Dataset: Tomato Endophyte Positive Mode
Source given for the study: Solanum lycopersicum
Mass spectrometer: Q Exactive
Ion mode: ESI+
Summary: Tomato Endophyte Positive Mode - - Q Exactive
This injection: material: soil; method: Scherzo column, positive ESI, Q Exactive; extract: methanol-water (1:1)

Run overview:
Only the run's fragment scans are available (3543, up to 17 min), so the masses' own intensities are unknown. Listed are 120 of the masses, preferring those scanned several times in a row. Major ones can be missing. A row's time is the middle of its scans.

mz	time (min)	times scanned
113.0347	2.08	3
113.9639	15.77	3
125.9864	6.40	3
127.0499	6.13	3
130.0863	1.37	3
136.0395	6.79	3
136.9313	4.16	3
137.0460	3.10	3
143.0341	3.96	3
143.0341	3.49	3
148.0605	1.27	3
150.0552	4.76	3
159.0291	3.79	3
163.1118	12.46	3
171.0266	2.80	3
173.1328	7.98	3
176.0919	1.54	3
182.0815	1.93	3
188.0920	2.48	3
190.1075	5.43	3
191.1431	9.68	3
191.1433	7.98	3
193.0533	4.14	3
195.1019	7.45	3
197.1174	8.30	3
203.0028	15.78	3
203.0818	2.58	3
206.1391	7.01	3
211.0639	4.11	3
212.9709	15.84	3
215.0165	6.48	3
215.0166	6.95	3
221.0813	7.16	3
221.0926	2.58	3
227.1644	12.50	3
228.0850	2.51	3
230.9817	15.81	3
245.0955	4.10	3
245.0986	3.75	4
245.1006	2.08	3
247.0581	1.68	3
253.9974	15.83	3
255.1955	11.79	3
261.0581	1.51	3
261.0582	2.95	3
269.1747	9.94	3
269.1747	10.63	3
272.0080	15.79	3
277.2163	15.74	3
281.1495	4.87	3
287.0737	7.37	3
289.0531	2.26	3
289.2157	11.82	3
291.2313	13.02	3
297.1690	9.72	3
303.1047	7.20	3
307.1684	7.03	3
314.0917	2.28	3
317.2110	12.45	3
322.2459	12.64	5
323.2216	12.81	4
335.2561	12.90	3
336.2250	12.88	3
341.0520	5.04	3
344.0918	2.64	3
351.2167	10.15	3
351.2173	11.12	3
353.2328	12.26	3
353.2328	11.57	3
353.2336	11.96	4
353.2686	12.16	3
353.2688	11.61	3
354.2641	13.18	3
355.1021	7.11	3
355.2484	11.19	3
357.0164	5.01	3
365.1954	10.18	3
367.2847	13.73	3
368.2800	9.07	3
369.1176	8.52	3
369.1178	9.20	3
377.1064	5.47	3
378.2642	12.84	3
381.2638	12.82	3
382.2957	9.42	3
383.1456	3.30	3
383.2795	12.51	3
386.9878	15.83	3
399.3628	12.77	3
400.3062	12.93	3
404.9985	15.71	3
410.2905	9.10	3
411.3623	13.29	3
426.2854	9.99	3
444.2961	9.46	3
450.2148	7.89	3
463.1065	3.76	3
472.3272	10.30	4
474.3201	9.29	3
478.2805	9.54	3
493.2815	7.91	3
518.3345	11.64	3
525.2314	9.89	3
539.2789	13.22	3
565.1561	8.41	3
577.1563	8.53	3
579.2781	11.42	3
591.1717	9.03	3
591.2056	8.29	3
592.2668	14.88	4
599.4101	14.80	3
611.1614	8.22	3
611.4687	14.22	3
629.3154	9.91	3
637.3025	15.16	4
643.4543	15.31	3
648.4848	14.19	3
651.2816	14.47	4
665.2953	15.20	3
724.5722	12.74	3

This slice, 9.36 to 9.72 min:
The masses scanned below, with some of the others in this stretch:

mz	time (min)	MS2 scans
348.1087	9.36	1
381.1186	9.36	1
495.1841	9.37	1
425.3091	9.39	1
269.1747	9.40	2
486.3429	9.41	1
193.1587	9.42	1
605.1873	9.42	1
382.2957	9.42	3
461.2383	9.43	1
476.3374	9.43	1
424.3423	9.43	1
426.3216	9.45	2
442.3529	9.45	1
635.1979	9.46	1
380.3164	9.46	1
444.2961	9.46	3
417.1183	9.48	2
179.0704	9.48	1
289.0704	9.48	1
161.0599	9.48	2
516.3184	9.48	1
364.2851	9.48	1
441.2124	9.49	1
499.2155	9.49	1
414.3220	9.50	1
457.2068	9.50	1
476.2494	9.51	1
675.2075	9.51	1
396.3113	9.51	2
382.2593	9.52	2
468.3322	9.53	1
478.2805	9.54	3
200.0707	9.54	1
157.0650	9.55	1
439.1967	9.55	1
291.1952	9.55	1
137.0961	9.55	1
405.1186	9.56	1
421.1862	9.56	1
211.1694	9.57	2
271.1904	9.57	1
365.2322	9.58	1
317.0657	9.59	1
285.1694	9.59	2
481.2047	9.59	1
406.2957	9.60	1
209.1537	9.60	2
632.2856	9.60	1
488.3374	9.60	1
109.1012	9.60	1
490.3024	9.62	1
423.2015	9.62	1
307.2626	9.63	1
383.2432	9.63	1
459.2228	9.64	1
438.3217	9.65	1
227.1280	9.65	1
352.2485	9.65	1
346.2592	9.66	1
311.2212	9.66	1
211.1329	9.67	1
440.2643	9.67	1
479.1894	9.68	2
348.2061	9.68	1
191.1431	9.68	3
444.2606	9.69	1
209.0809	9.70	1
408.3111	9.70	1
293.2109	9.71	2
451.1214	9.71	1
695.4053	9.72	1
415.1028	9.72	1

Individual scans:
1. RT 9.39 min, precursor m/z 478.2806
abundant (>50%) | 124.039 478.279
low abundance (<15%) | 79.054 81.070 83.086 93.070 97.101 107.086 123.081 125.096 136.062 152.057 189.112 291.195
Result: Ranked ion formulas (unconfirmed): C26H40NO7+ 0.78. Under C26H40NO7+: peaks explained: 189.112 C9H17O4+, 125.096 C8H13O+, 124.039 C6H6NO2+, 123.081 C8H11O+, 107.086 C8H11+, 97.101 C7H13+, 93.070 C7H9+, 83.086 C6H11+, 81.070 C6H9+, 79.054 C6H7+.

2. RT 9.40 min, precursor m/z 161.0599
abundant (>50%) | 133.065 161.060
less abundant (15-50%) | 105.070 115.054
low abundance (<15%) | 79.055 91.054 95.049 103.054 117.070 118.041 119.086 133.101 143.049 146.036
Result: Ion formula C10H9O2+; adduct and structure open.
Peak assignments:
161.060 = C10H9O2+ precursor
143.049 = C10H7O+ (H2O lost)
133.065 = C9H9O+ (CO lost)
115.054 = C9H7+ (CH2O2 lost)
105.070 = C8H9+ (C2O2 lost)
103.054 = C8H7+ (C2H2O2 lost)
91.054 = C7H7+ (C3H2O2 lost)
79.055 = C6H7+ (C4H2O2 lost)

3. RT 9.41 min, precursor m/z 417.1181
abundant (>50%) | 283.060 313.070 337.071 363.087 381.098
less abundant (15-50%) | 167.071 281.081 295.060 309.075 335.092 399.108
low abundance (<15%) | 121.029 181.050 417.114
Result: Ion formula C21H21O9+; adduct and structure open.
Peak assignments:
417.114 = C21H21O9+ precursor
399.108 = C21H19O8+ (H2O lost)
381.098 = C21H17O7+ (2 H2O lost)
363.087 = C21H15O6+ (3 H2O lost)
337.071 = C19H13O6+
335.092 = C20H15O5+
313.070 = C17H13O6+
309.075 = C18H13O5+
295.060 = C17H11O5+
283.060 = C16H11O5+
281.081 = C17H13O4+
181.050 = C9H9O4+
167.071 = C9H11O3+
121.029 = C7H5O2+

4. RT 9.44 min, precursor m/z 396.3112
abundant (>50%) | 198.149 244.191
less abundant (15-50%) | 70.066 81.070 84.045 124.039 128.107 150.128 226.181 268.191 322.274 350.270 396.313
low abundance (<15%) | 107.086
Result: Ion formula C23H42NO4+; adduct and structure open.
Peak assignments:
396.313 = C23H42NO4+ precursor
350.270 = C21H36NO3+ (C2H6O lost)
322.274 = C20H36NO2+ (C3H6O2 lost)
268.191 = C15H26NO3+
244.191 = C13H26NO3+
226.181 = C13H24NO2+
198.149 = C11H20NO2+
150.128 = C10H16N+
128.107 = C7H14NO+
124.039 = C6H6NO2+
107.086 = C8H11+
84.045 = C4H6NO+
81.070 = C6H9+
70.066 = C4H8N+

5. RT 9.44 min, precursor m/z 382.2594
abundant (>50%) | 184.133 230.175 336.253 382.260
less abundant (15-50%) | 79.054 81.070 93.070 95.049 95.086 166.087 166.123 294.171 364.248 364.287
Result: Best ion formula, uncertain: C21H36NO5+.
Peak assignments:
382.260 = C21H36NO5+ precursor
364.248 = C21H34NO4+ (H2O lost)
336.253 = C20H34NO3+ (CH2O2 lost)
294.171 = C16H24NO4+ (C5H12O lost)
230.175 = C12H24NO3+
184.133 = C10H18NO2+
166.123 = C10H16NO+
166.087 = C9H12NO2+
95.086 = C7H11+
95.049 = C6H7O+
93.070 = C7H9+
81.070 = C6H9+
79.054 = C6H7+

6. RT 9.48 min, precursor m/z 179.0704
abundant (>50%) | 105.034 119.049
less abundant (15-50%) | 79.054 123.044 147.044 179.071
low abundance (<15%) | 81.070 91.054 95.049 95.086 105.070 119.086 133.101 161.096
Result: Ion formula C10H11O3+; adduct and structure open.
Peak assignments:
179.071 = C10H11O3+ precursor
147.044 = C9H7O2+ (CH4O lost)
123.044 = C7H7O2+ (C3H4O lost)
119.049 = C8H7O+ (C2H4O2 lost)
105.070 = C8H9+ (C2H2O3 lost)
105.034 = C7H5O+ (C3H6O2 lost)
95.086 = C7H11+ (C3O3 lost)
95.049 = C6H7O+ (C4H4O2 lost)
91.054 = C7H7+ (C3H4O3 lost)
81.070 = C6H9+ (C4H2O3 lost)
79.054 = C6H7+

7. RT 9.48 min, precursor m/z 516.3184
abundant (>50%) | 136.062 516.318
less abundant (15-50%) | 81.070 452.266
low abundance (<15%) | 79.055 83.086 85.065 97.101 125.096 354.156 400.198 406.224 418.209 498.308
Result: Precursor loses H2O to 498.308. Fragments with one fitting formula: 136.062 C5H6N5+, 125.096 C8H13O+, 97.101 C7H13+, 85.065 C5H9O+, 83.086 C6H11+, 81.070 C6H9+, 79.055 C6H7+. Ranked ion formulas (unconfirmed): C27H42N5O5+ 0.50.

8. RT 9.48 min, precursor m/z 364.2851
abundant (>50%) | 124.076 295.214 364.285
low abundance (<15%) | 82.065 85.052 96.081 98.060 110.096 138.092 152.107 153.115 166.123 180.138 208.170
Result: Ion formula C22H38NO3+; adduct and structure open.
Peak assignments:
364.285 = C22H38NO3+ precursor
295.214 = C17H29NO3+•
152.107 = C9H14NO+
138.092 = C8H12NO+
124.076 = C7H10NO+
98.060 = C5H8NO+

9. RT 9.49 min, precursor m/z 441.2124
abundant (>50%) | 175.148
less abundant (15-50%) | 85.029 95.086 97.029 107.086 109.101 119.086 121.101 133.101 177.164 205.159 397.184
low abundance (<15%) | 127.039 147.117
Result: Ion formula C22H33O9+; adduct and structure open.
Peak assignments:
205.159 = C14H21O+
177.164 = C13H21+
175.148 = C13H19+
147.117 = C11H15+
133.101 = C10H13+
127.039 = C6H7O3+
121.101 = C9H13+
119.086 = C9H11+
109.101 = C8H13+
107.086 = C8H11+
97.029 = C5H5O2+
95.086 = C7H11+
85.029 = C4H5O2+

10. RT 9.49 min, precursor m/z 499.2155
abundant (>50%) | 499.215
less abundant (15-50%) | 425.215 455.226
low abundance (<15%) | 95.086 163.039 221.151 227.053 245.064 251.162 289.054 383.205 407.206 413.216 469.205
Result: Ion C22H36NaO11+, likely [M+Na]+ of C22H36O11; structure open.
Peak assignments:
499.215 = C22H36NaO11+ precursor
469.205 = C21H34NaO10+ (CH2O lost)
455.226 = C21H36NaO9+ (CO2 lost)
425.215 = C20H34NaO8+ (C2H2O3 lost)
413.216 = C19H34NaO8+ (C3H2O3 lost)
383.205 = C18H32NaO7+
289.054 = C9H14NaO9+
251.162 = C13H24NaO3+
245.064 = C8H14NaO7+
227.053 = C8H12NaO6+
221.151 = C12H22NaO2+
163.039 = C9H7O3+
95.086 = C7H11+

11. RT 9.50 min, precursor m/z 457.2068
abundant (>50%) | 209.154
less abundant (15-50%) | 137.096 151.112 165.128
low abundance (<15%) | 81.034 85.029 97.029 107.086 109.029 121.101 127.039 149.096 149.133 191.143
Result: Ion formula C22H33O10+; adduct and structure open. Class: Fatty Acyls.
Peak assignments:
209.154 = C13H21O2+
191.143 = C13H19O+
165.128 = C11H17O+
151.112 = C10H15O+
149.133 = C11H17+
149.096 = C10H13O+
137.096 = C9H13O+
127.039 = C6H7O3+
121.101 = C9H13+
109.029 = C6H5O2+
107.086 = C8H11+
85.029 = C4H5O2+
81.034 = C5H5O+

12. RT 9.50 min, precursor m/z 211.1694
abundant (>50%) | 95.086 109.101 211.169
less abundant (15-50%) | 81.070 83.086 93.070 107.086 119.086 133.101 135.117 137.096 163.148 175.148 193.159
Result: Ion C13H23O2+, likely [M+H]+ of C13H22O2; structure open.
Peak assignments:
211.169 = C13H23O2+ precursor
193.159 = C13H21O+ (H2O lost)
175.148 = C13H19+ (2 H2O lost)
163.148 = C12H19+ (CH4O2 lost)
137.096 = C9H13O+ (C4H10O lost)
135.117 = C10H15+ (C3H8O2 lost)
133.101 = C10H13+
109.101 = C8H13+
107.086 = C8H11+
95.086 = C7H11+
93.070 = C7H9+
83.086 = C6H11+
81.070 = C6H9+

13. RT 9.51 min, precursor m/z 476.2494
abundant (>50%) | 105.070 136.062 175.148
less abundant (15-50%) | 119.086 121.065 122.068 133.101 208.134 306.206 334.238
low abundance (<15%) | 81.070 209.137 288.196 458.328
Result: Best ion formula, uncertain: C22H38NO10+.
Peak assignments:
334.238 = C20H32NO3+
306.206 = C18H28NO3+
208.134 = C12H18NO2+
175.148 = C13H19+
133.101 = C10H13+
121.065 = C8H9O+
119.086 = C9H11+
105.070 = C8H9+
81.070 = C6H9+

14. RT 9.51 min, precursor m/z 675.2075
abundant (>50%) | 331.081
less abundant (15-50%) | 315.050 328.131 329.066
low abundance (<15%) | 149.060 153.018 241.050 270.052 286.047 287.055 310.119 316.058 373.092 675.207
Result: Best ion formula, uncertain: C36H35O13+.
Peak assignments:
675.207 = C36H35O13+ precursor
373.092 = C19H17O8+
331.081 = C17H15O7+
329.066 = C17H13O7+
328.131 = C19H20O5+•
315.050 = C16H11O7+
270.052 = C15H10O5+•
153.018 = C7H5O4+

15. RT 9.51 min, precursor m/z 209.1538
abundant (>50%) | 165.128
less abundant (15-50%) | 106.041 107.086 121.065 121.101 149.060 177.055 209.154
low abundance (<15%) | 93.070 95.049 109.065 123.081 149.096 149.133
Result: Ion formula C13H21O2+; adduct and structure open.
Peak assignments:
209.154 = C13H21O2+ precursor
165.128 = C11H17O+ (C2H4O lost)
149.133 = C11H17+ (C2H4O2 lost)
149.096 = C10H13O+ (C3H8O lost)
123.081 = C8H11O+ (C5H10O lost)
121.101 = C9H13+ (C4H8O2 lost)
121.065 = C8H9O+ (C5H12O lost)
109.065 = C7H9O+
107.086 = C8H11+
106.041 = C7H6O+•
95.049 = C6H7O+
93.070 = C7H9+

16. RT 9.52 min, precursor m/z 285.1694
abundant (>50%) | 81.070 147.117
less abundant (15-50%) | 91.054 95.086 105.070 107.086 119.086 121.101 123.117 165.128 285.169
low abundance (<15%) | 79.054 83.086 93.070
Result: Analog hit: FA 12:2;O2 | [M+H]+ | delta +56.0262 | +C3H4O. Ion C15H25O5+, neutral C15H24O5. The link is tentative.
Peak assignments:
285.169 = C15H25O5+ precursor
165.128 = C11H17O+
147.117 = C11H15+
123.117 = C9H15+
121.101 = C9H13+
119.086 = C9H11+
107.086 = C8H11+
105.070 = C8H9+
95.086 = C7H11+
93.070 = C7H9+
91.054 = C7H7+
83.086 = C6H11+
81.070 = C6H9+
79.054 = C6H7+

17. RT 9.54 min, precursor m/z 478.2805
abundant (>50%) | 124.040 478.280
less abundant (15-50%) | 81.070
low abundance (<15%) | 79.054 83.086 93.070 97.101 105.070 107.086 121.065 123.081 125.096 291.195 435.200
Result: Ranked ion formulas (unconfirmed): C26H40NO7+ 0.79. Under C26H40NO7+: assigned ions: 291.195 C18H27O3+, 125.096 C8H13O+, 124.040 C6H6NO2+, 123.081 C8H11O+, 121.065 C8H9O+, 107.086 C8H11+, 105.070 C8H9+, 97.101 C7H13+, 93.070 C7H9+, 83.086 C6H11+, 81.070 C6H9+, 79.054 C6H7+.

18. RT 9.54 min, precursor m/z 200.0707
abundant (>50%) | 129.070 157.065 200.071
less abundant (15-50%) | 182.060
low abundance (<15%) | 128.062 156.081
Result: Ion formula C12H10NO2+; adduct and structure open.
Peak assignments:
200.071 = C12H10NO2+ precursor
182.060 = C12H8NO+ (H2O lost)
157.065 = C11H9O+ (HNCO lost)
129.070 = C10H9+ (C2HNO2 lost)

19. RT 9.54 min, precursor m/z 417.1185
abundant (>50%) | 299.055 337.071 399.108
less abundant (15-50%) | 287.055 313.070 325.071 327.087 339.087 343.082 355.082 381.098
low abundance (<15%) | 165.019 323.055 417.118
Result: Ion formula C21H21O9+; adduct and structure open.
Peak assignments:
417.118 = C21H21O9+ precursor
399.108 = C21H19O8+ (H2O lost)
381.098 = C21H17O7+ (2 H2O lost)
355.082 = C19H15O7+ (C2H6O2 lost)
343.082 = C18H15O7+ (C3H6O2 lost)
339.087 = C19H15O6+ (C2H6O3 lost)
337.071 = C19H13O6+
327.087 = C18H15O6+ (C3H6O3 lost)
325.071 = C18H13O6+ (C3H8O3 lost)
323.055 = C18H11O6+
313.070 = C17H13O6+
299.055 = C16H11O6+
287.055 = C15H11O6+
165.019 = C8H5O4+

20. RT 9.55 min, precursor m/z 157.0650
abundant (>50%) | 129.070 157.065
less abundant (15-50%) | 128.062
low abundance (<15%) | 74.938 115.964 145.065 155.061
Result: Ion formula C11H9O+; adduct and structure open.
Peak assignments:
129.070 = C10H9+ (CO lost)
128.062 = C10H8+•

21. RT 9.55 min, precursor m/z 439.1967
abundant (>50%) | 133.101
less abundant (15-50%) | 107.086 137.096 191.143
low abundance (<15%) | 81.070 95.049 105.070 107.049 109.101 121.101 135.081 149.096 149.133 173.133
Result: Ion formula C22H31O9+; adduct and structure open.
Peak assignments:
191.143 = C13H19O+
173.133 = C13H17+
149.133 = C11H17+
149.096 = C10H13O+
137.096 = C9H13O+
135.081 = C9H11O+
133.101 = C10H13+
121.101 = C9H13+
109.101 = C8H13+
107.086 = C8H11+
105.070 = C8H9+
81.070 = C6H9+

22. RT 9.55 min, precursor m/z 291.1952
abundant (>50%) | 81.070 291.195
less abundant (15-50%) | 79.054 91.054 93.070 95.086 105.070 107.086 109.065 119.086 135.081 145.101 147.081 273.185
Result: Ion formula C18H27O3+; adduct and structure open.
Peak assignments:
291.195 = C18H27O3+ precursor
273.185 = C18H25O2+ (H2O lost)
147.081 = C10H11O+
145.101 = C11H13+
135.081 = C9H11O+
119.086 = C9H11+
109.065 = C7H9O+
107.086 = C8H11+
105.070 = C8H9+
95.086 = C7H11+
93.070 = C7H9+
91.054 = C7H7+
81.070 = C6H9+
79.054 = C6H7+

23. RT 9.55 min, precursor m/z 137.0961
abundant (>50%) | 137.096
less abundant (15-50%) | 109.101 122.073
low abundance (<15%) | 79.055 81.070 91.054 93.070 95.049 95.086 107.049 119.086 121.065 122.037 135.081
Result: Ion formula C9H13O+; adduct and structure open.
Peak assignments:
137.096 = C9H13O+ precursor
122.073 = C8H10O+•
121.065 = C8H9O+ (CH4 lost)
119.086 = C9H11+ (H2O lost)
109.101 = C8H13+ (CO lost)
107.049 = C7H7O+ (C2H6 lost)
95.086 = C7H11+ (C2H2O lost)
95.049 = C6H7O+ (C3H6 lost)
93.070 = C7H9+ (C2H4O lost)
91.054 = C7H7+ (C2H6O lost)
81.070 = C6H9+ (C3H4O lost)
79.055 = C6H7+ (C3H6O lost)

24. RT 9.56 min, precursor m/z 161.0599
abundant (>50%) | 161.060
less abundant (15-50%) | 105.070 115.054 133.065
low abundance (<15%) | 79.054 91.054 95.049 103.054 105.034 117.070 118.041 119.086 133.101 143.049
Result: Ion C10H9O2+, likely [M+H]+ of C10H8O2; structure open.
Peak assignments:
161.060 = C10H9O2+ precursor
143.049 = C10H7O+ (H2O lost)
133.065 = C9H9O+ (CO lost)
115.054 = C9H7+ (CH2O2 lost)
105.070 = C8H9+ (C2O2 lost)
103.054 = C8H7+ (C2H2O2 lost)
91.054 = C7H7+ (C3H2O2 lost)
79.054 = C6H7+ (C4H2O2 lost)

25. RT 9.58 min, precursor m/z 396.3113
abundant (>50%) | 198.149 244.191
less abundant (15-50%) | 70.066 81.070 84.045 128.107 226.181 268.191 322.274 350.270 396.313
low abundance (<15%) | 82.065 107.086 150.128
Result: Ion formula C23H42NO4+; adduct and structure open.
Peak assignments:
396.313 = C23H42NO4+ precursor
350.270 = C21H36NO3+ (C2H6O lost)
322.274 = C20H36NO2+ (C3H6O2 lost)
268.191 = C15H26NO3+
244.191 = C13H26NO3+
226.181 = C13H24NO2+
198.149 = C11H20NO2+
150.128 = C10H16N+
128.107 = C7H14NO+
107.086 = C8H11+
84.045 = C4H6NO+
82.065 = C5H8N+
81.070 = C6H9+
70.066 = C4H8N+

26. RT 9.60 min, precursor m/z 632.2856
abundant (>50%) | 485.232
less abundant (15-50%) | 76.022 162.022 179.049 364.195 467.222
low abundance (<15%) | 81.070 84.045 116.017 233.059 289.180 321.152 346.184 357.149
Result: Ion C28H46N3O11S+, likely [M+H]+ of C28H45N3O11S; structure open. This scan alone may not settle the call.
Peak assignments:
485.232 = C23H37N2O7S+
364.195 = C20H30NO3S+
321.152 = C18H25O3S+
289.180 = C18H25O3+
162.022 = C5H8NO3S+
116.017 = C4H6NOS+
84.045 = C4H6NO+
81.070 = C6H9+
76.022 = C2H6NS+

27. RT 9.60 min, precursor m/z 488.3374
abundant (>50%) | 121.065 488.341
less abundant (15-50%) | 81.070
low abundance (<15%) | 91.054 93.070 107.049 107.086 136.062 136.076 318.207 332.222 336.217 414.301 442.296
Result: Ranked ion formulas (unconfirmed): C29H46NO5+ 0.86. Under C29H46NO5+: assigned product ions: 442.296 C27H40NO4+, 414.301 C26H40NO3+, 336.217 C19H30NO4+, 332.222 C20H30NO3+, 318.207 C19H28NO3+, 136.076 C8H10NO+, 121.065 C8H9O+, 107.086 C8H11+, 107.049 C7H7O+, 93.070 C7H9+, 91.054 C7H7+, 81.070 C6H9+.

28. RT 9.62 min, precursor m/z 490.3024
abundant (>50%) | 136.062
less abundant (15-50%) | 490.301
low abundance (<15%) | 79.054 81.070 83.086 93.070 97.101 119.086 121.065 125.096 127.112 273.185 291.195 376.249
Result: Ion C25H40N5O5+, likely [M+H]+ of C25H39N5O5; structure open.
Peak assignments:
490.301 = C25H40N5O5+ precursor
291.195 = C18H27O3+
136.062 = C5H6N5+
121.065 = C8H9O+
81.070 = C6H9+

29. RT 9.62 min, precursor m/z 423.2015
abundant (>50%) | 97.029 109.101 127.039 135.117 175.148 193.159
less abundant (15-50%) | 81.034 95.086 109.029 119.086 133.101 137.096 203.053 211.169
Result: Ion formula C22H31O8+; adduct and structure open.
Peak assignments:
211.169 = C13H23O2+
193.159 = C13H21O+
175.148 = C13H19+
137.096 = C9H13O+
135.117 = C10H15+
133.101 = C10H13+
127.039 = C6H7O3+
119.086 = C9H11+
109.101 = C8H13+
109.029 = C6H5O2+
97.029 = C5H5O2+
95.086 = C7H11+
81.034 = C5H5O+

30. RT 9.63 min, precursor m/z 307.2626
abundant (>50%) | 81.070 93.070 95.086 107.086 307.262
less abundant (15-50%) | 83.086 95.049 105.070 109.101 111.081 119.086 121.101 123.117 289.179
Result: C20H34O2, [M+H]+: FA 20:3 or an isomer (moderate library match).
Peak assignments:
307.262 = C20H35O2+ precursor
123.117 = C9H15+
121.101 = C9H13+
119.086 = C9H11+
111.081 = C7H11O+
109.101 = C8H13+
107.086 = C8H11+
105.070 = C8H9+
95.086 = C7H11+
93.070 = C7H9+
83.086 = C6H11+
81.070 = C6H9+

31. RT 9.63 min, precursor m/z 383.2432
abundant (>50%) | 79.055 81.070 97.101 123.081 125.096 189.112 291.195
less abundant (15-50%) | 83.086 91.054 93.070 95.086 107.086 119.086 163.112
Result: Ion formula C21H35O6+; adduct and structure open.
Peak assignments:
291.195 = C18H27O3+ (C3H8O3 lost)
189.112 = C9H17O4+
163.112 = C11H15O+
125.096 = C8H13O+
123.081 = C8H11O+
119.086 = C9H11+
107.086 = C8H11+
97.101 = C7H13+
95.086 = C7H11+
93.070 = C7H9+
91.054 = C7H7+
83.086 = C6H11+
81.070 = C6H9+
79.055 = C6H7+

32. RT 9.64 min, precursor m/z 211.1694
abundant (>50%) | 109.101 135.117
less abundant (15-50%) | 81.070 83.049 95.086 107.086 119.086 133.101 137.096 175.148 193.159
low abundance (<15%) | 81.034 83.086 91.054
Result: Ion formula C13H23O2+; adduct and structure open.
Peak assignments:
193.159 = C13H21O+ (H2O lost)
175.148 = C13H19+ (2 H2O lost)
137.096 = C9H13O+ (C4H10O lost)
135.117 = C10H15+ (C3H8O2 lost)
133.101 = C10H13+
109.101 = C8H13+
107.086 = C8H11+
95.086 = C7H11+
91.054 = C7H7+
83.086 = C6H11+
83.049 = C5H7O+
81.070 = C6H9+
81.034 = C5H5O+

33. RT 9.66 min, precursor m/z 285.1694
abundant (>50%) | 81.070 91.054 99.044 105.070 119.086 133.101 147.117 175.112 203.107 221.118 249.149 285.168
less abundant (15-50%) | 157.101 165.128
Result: Ion C15H25O5+, likely [M+H]+ of C15H24O5; structure open.
Peak assignments:
285.168 = C15H25O5+ precursor
249.149 = C15H21O3+ (2 H2O lost)
221.118 = C13H17O3+
203.107 = C13H15O2+
175.112 = C12H15O+
165.128 = C11H17O+
157.101 = C12H13+
147.117 = C11H15+
133.101 = C10H13+
119.086 = C9H11+
105.070 = C8H9+
99.044 = C5H7O2+
91.054 = C7H7+
81.070 = C6H9+

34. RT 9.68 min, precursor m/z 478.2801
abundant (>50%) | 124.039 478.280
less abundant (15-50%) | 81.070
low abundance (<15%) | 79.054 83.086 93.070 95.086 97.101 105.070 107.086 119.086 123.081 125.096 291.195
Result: Formula C26H39NO7 ([M+H]+), rings plus double bonds: 8. No structure assigned.
Peak assignments:
478.280 = C26H40NO7+ precursor
291.195 = C18H27O3+
125.096 = C8H13O+
124.039 = C6H6NO2+
123.081 = C8H11O+
119.086 = C9H11+
107.086 = C8H11+
105.070 = C8H9+
97.101 = C7H13+
95.086 = C7H11+
93.070 = C7H9+
83.086 = C6H11+
81.070 = C6H9+
79.054 = C6H7+

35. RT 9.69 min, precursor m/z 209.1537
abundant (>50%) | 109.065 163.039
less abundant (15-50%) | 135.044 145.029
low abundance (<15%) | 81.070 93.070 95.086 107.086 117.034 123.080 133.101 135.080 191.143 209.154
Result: Ion formula C13H21O2+; adduct and structure open. This scan alone may not settle the call. Much of the strong signal is not assigned to this ion.

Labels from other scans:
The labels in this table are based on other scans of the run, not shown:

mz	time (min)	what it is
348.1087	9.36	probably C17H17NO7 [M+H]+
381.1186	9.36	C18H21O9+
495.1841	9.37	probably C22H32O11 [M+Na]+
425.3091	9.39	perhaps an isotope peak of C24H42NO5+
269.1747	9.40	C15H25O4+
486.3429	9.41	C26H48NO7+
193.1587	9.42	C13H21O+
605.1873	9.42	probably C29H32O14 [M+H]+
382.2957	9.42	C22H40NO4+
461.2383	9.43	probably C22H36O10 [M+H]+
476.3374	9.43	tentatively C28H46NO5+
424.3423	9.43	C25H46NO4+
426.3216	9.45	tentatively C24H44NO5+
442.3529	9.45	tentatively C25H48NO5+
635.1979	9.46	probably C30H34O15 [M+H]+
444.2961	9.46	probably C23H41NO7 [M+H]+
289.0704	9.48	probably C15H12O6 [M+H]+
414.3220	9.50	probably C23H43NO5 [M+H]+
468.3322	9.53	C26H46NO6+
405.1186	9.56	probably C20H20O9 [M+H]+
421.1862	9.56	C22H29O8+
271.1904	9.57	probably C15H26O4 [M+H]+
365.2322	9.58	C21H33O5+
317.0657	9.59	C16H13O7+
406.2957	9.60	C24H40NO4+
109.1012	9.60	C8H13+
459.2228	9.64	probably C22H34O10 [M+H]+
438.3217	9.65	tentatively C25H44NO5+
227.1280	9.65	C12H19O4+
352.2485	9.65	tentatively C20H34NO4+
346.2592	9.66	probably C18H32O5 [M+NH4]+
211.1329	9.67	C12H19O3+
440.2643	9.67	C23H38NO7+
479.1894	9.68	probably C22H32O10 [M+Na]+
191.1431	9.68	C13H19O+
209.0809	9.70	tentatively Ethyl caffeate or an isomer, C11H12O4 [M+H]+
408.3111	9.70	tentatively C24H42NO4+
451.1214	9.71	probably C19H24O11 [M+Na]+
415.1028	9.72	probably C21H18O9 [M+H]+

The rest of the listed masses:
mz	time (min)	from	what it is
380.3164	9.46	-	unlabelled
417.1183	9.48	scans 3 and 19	C21H21O9+
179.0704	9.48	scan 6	C10H11O3+
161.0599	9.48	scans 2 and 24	probably C10H8O2 [M+H]+
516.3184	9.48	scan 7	unlabelled
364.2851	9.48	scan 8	C22H38NO3+
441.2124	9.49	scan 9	C22H33O9+
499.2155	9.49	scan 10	probably C22H36O11 [M+Na]+
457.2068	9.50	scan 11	C22H33O10+
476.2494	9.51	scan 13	tentatively C22H38NO10+
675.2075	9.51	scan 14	tentatively C36H35O13+
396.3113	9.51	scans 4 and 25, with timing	probably [M+H-H2O]+ of the molecule that gives 414.3220 (C23H43NO5)
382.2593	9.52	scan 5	tentatively C21H36NO5+
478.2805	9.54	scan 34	probably C26H39NO7 [M+H]+
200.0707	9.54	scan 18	C12H10NO2+
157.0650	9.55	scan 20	C11H9O+
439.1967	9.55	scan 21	C22H31O9+
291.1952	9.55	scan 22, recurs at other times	C18H27O3+ (perhaps background, or a peak's tail)
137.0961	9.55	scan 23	C9H13O+
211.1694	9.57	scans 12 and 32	probably C13H22O2 [M+H]+
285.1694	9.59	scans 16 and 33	probably C15H24O5 [M+H]+
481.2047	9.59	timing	probably [M+Na]+ of the molecule that gives 459.2228 (C22H34O10)
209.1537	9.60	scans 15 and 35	C13H21O2+
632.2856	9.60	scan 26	probably C28H45N3O11S [M+H]+
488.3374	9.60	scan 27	unlabelled
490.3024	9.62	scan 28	probably C25H39N5O5 [M+H]+
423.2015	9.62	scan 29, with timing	probably [M+H-2H2O]+ of the molecule that gives 459.2228 (C22H34O10)
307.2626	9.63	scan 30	tentatively FA 20:3 or an isomer, C20H34O2 [M+H]+
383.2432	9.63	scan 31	C21H35O6+
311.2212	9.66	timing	probably [M+H-H2O]+ of the molecule that gives 346.2592 (C18H32O5)
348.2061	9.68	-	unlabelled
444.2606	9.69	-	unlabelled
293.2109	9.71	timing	probably [M+H-2H2O]+ of the molecule that gives 346.2592 (C18H32O5)
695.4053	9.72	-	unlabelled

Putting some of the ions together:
- At 9.50 min, 2 masses probably come from one molecule, C23H43NO5: 414.3220 [M+H]+ and 396.3113 [M+H-H2O]+.
- At 9.64 min, 3 masses probably come from one molecule, C22H34O10: 459.2228 [M+H]+, 481.2047 [M+Na]+ and 423.2015 [M+H-2H2O]+.
- At 9.66 min, 3 masses probably come from one molecule, C18H32O5: 346.2592 [M+NH4]+, 311.2212 [M+H-H2O]+ and 293.2109 [M+H-2H2O]+.